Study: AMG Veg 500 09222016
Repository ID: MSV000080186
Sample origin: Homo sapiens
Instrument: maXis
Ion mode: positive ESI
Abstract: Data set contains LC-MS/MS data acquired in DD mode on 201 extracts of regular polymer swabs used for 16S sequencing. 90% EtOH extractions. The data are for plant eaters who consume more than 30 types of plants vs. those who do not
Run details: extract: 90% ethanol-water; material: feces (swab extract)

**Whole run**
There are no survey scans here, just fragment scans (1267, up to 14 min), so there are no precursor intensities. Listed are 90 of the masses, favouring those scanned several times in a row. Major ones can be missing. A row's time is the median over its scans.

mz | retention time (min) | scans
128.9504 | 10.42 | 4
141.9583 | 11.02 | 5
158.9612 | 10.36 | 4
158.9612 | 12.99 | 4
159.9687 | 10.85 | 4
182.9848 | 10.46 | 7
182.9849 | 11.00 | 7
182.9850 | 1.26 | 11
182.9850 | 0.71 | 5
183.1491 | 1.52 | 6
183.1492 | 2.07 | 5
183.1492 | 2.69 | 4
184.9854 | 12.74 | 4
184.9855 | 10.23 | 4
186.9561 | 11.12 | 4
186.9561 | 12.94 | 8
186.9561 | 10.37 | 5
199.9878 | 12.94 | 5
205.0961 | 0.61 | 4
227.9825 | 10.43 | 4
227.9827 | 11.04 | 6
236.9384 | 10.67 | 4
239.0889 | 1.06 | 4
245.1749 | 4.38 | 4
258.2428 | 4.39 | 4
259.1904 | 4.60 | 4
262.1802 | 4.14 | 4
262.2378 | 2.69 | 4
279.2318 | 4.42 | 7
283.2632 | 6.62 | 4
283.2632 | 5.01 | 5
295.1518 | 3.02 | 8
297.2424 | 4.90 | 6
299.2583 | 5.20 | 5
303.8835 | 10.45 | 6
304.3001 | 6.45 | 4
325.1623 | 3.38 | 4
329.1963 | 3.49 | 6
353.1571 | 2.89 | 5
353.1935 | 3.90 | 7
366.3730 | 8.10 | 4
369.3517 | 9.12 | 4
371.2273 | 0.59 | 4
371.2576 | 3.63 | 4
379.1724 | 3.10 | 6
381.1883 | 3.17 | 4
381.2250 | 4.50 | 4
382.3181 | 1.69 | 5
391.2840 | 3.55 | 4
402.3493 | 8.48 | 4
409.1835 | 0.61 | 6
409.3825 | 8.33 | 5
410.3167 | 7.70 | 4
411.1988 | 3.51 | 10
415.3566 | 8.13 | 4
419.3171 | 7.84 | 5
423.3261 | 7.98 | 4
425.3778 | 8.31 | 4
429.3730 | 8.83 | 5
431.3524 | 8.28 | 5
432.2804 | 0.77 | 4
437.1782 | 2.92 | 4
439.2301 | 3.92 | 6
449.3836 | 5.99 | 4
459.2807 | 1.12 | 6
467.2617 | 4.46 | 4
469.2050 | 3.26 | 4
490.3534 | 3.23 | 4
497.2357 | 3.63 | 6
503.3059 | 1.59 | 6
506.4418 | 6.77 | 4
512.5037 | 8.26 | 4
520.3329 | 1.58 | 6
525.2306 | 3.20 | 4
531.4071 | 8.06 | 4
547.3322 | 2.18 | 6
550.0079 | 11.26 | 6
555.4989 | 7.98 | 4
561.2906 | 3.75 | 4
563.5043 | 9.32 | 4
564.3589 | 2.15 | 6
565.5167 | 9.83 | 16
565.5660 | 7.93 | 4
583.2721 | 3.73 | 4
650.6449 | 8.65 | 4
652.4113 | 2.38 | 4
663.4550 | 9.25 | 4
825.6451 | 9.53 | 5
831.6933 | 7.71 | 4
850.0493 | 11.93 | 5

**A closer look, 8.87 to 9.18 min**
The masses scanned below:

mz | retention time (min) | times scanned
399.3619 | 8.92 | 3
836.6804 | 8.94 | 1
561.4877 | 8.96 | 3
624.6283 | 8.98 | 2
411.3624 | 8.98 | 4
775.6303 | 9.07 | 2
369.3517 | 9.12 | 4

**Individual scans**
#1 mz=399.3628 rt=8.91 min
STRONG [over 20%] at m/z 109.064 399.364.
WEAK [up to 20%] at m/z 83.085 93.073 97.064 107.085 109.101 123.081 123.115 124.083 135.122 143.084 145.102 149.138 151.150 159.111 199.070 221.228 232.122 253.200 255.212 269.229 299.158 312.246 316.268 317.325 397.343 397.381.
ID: C28H47O+; most likely C28H46O as [M+H]+. No structure assigned. Estimated probability 0.77.
Candidates for C28H46O [M+H]+, with the chance of each:
  CCC(C)CCCC(C)C1CCC2C3CCC4=CC(=O)CCC4(C)C3CCC12C: 22%
  campest-4-en-3-one, CC(C)C(C)CCC(C)C1CCC2C3CCC4=CC(=O)CCC4(C)C3CCC12C: 10%
  CC(C)CCCC(C)C1CCC2C3C(C)CC4=CC(=O)CCC4(C)C3CCC12C: 8%
  not listed: 60%
Peak formulas, by exact mass:
  m/z 83.085 C6H11+
  m/z 97.064 C6H9O+
  m/z 107.085 C8H11+
  m/z 109.064 C7H9O+
  m/z 109.101 C8H13+
  m/z 123.081 C8H11O+
  m/z 145.102 C11H13+
  m/z 399.364 precursor

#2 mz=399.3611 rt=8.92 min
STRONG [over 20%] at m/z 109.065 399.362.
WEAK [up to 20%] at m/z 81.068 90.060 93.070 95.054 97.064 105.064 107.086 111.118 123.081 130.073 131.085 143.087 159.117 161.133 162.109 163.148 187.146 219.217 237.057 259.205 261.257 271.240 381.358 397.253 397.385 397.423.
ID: C28H47O+; most likely C28H46O as [M+H]+. No structure assigned. Estimated probability 0.74. Class: Steroids and steroid derivatives.
Candidates for C28H46O [M+H]+, with the chance of each:
  CCC(C)CCCC(C)C1CCC2C3CCC4=CC(=O)CCC4(C)C3CCC12C: 35%
  campest-4-en-3-one, CC(C)C(C)CCC(C)C1CCC2C3CCC4=CC(=O)CCC4(C)C3CCC12C: 9%
  CC(C)CCCC(C)C1CCC2C3C(C)CC4=CC(=O)CCC4(C)C3CCC12C: 8%
  CCC(CCCC(C)C)C1CCC2C3CCC4=CC(=O)CCC4(C)C3CCC12C: 6%
  not listed: 42%
Peak formulas, by exact mass:
  m/z 93.070 C7H9+
  m/z 97.064 C6H9O+
  m/z 107.086 C8H11+
  m/z 109.065 C7H9O+
  m/z 131.085 C10H11+
  m/z 159.117 C12H15+
  m/z 161.133 C12H17+
  m/z 163.148 C12H19+
  m/z 259.205 C18H27O+
  m/z 261.257 C19H33+
  m/z 271.240 C20H31+
  m/z 399.362 precursor

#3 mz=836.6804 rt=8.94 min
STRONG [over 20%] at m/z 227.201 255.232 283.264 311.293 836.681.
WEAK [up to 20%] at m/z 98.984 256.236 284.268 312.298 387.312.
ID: Tentative composition C46H94NO11+. Estimated probability 0.64.
Peak formulas, by exact mass:
  m/z 227.201 C14H27O2+
  m/z 255.232 C16H31O2+
  m/z 311.293 C20H39O2+
  m/z 836.681 precursor

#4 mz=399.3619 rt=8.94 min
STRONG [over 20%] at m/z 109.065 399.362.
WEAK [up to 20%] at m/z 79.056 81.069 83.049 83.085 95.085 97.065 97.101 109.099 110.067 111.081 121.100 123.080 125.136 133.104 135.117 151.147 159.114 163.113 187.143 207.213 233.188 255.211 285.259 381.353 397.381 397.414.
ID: Tentatively campest-4-en-3-one, CC(C)C(C)CCC(C)C1CCC2C3CCC4=CC(=O)CCC4(C)C3CCC12C (C28H46O, [M+H]+). Estimated probability 0.66. Class: Steroids and steroid derivatives.
Candidates for C28H46O [M+H]+, with the chance of each:
  campest-4-en-3-one, CC(C)C(C)CCC(C)C1CCC2C3CCC4=CC(=O)CCC4(C)C3CCC12C: 66%
  CCC(C)CCCC(C)C1CCC2C3CCC4=CC(=O)CCC4(C)C3CCC12C: 3%
  not listed: 31%
Peak formulas, by exact mass:
  m/z 81.069 C6H9+
  m/z 83.049 C5H7O+
  m/z 83.085 C6H11+
  m/z 95.085 C7H11+
  m/z 97.065 C6H9O+
  m/z 97.101 C7H13+
  m/z 109.065 C7H9O+
  m/z 111.081 C7H11O+
  m/z 121.100 C9H13+
  m/z 123.080 C8H11O+
  m/z 135.117 C10H15+
  m/z 151.147 C11H19+
  m/z 255.211 C19H27+
  m/z 381.353 C28H45+
  m/z 399.362 precursor

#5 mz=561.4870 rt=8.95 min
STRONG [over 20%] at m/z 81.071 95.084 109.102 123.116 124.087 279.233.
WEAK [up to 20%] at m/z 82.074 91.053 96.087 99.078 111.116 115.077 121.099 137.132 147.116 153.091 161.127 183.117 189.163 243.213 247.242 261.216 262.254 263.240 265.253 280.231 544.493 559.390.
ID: Tentative composition C36H65O4+. Estimated probability 0.70.
Peak formulas, by exact mass:
  m/z 81.071 C6H9+
  m/z 91.053 C7H7+
  m/z 95.084 C7H11+
  m/z 109.102 C8H13+
  m/z 123.116 C9H15+
  m/z 137.132 C10H17+
  m/z 147.116 C11H15+
  m/z 153.091 C9H13O2+
  m/z 183.117 C14H15+
  m/z 189.163 C14H21+
  m/z 247.242 C18H31+
  m/z 265.253 C18H33O+
  m/z 279.233 C18H31O2+

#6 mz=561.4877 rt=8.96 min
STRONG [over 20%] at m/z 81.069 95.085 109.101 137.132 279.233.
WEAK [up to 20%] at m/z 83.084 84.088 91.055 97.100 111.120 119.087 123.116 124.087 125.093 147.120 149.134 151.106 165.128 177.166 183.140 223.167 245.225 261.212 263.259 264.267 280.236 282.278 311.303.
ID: Tentative composition C36H65O4+.

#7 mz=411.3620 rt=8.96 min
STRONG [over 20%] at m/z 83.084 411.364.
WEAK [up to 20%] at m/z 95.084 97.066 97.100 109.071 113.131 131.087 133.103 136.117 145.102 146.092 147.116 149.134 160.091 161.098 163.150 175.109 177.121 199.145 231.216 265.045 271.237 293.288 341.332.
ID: Low-mass fragments fit 147.116 C11H15+, 146.092 C5H12N3O2+, 145.102 C11H13+.

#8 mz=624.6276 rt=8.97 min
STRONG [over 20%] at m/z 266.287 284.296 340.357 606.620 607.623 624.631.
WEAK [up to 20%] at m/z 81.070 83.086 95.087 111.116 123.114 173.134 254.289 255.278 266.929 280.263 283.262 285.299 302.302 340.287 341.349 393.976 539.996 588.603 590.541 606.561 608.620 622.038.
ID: Likely the lipid Cer 40:0;O2 (C40H81NO3, [M+H]+). Estimated probability 0.74.
Peak formulas, by exact mass:
  m/z 81.070 C6H9+
  m/z 83.086 C6H11+
  m/z 111.116 C8H15+
  m/z 280.263 C18H34NO+
  m/z 283.262 C18H35O2+
  m/z 284.296 C18H38NO+
  m/z 340.357 C22H46NO+
  m/z 606.620 C40H80NO2+
  m/z 624.631 precursor

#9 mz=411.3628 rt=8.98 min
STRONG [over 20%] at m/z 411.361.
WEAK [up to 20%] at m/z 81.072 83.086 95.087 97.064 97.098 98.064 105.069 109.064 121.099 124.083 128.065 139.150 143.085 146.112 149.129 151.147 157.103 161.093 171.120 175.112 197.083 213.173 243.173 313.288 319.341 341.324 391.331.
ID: Tentative composition C29H47O+. A better scan would help confirm this.

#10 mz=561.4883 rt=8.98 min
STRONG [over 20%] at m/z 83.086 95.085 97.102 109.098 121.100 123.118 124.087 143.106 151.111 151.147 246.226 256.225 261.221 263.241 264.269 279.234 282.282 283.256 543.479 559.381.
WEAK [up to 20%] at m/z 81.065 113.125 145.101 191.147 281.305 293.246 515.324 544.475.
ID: Tentative composition C36H65O4+.

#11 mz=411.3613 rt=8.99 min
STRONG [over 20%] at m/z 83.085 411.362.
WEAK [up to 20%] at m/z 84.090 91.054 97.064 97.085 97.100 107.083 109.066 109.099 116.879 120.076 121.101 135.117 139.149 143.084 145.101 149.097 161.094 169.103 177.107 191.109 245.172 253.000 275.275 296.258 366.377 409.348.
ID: Tentative composition C29H47O+.

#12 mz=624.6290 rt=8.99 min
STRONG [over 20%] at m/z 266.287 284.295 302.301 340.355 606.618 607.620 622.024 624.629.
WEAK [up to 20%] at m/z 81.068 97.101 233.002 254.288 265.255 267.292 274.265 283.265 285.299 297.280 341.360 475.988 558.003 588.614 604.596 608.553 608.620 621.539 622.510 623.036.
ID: Likely the lipid Cer 40:0;O2 (C40H81NO3, [M+H]+). Estimated probability 0.74.
Peak formulas, by exact mass:
  m/z 97.101 C7H13+
  m/z 284.295 C18H38NO+
  m/z 340.355 C22H46NO+
  m/z 606.618 C40H80NO2+
  m/z 624.629 precursor

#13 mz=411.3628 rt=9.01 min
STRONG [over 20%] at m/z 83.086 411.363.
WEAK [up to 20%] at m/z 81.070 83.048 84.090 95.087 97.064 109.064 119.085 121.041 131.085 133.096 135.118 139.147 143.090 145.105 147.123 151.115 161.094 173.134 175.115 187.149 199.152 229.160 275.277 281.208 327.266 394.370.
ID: Tentative composition C29H47O+. A better scan would help confirm this. Estimated probability 0.81.
Candidates for C29H46O [M+H]+, with the chance of each:
  Stigmasta-4,22-dien-3-one, CCC(C=CC(C)C1CCC2C3CCC4=CC(=O)CCC4(C)C3CCC12C)C(C)C: 15%
  CCC(=CCC(C)C)C(C)C1CCC2C3CCC4=CC(=O)CCC4(C)C3CCC12C: 5%
  CC=C(CCC(C)C1CCC2C3CCC4=CC(=O)CCC4(C)C3CCC12C)C(C)C: 3%
  C=C(CCC(C)C1CCC2C3CCC4=CC(=O)CCC4(C)C3CCC12C)C(C)(C)C: 3%
  not listed: 74%
Peak formulas, by exact mass:
  m/z 81.070 C6H9+
  m/z 83.086 C6H11+
  m/z 97.064 C6H9O+
  m/z 109.064 C7H9O+
  m/z 119.085 C9H11+
  m/z 131.085 C10H11+
  m/z 187.149 C14H19+
  m/z 411.363 precursor

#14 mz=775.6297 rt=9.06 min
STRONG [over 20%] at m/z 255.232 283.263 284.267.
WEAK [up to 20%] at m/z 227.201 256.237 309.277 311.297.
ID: Tentative composition C44H87O10+. This ion alone may not settle the call. Estimated probability 0.67.
Peak formulas, by exact mass:
  m/z 227.201 C14H27O2+
  m/z 255.232 C16H31O2+
  m/z 283.263 C18H35O2+

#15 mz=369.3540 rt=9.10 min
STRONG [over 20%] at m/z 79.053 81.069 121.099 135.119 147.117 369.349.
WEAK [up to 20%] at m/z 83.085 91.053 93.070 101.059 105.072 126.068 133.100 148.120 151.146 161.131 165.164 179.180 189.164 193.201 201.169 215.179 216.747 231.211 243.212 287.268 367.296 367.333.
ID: Low-mass fragments fit 165.164 C12H21+, 147.117 C11H15+, 93.070 C7H9+, 83.085 C6H11+, 81.069 C6H9+.

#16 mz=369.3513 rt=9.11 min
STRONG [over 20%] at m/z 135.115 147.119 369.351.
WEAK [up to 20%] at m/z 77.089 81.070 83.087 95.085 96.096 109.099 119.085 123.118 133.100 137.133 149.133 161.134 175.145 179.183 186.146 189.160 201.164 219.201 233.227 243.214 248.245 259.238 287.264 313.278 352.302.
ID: The ion is C27H45+.

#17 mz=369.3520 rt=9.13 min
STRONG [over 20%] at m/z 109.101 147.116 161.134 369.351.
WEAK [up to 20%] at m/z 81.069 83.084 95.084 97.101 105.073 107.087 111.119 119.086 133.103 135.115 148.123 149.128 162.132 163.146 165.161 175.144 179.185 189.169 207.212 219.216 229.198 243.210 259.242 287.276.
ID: The ion is C27H45+. A better scan would help confirm this.

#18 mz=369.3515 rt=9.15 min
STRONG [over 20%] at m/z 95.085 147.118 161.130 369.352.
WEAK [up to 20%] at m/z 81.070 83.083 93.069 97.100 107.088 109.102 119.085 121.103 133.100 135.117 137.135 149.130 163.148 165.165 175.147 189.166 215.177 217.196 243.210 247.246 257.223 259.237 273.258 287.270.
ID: The ion is C27H45+. A better scan would help confirm this.

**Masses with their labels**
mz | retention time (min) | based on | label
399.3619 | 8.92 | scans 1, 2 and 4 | tentatively campest-4-en-3-one, C28H46O [M+H]+
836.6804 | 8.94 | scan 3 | tentatively C46H94NO11+
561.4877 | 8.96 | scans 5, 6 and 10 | tentatively C36H65O4+
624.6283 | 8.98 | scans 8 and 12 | likely Cer 40:0;O2, C40H81NO3 [M+H]+
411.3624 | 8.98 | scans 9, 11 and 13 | tentatively C29H47O+
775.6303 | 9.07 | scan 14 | tentatively C44H87O10+
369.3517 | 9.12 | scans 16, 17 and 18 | probably C27H45+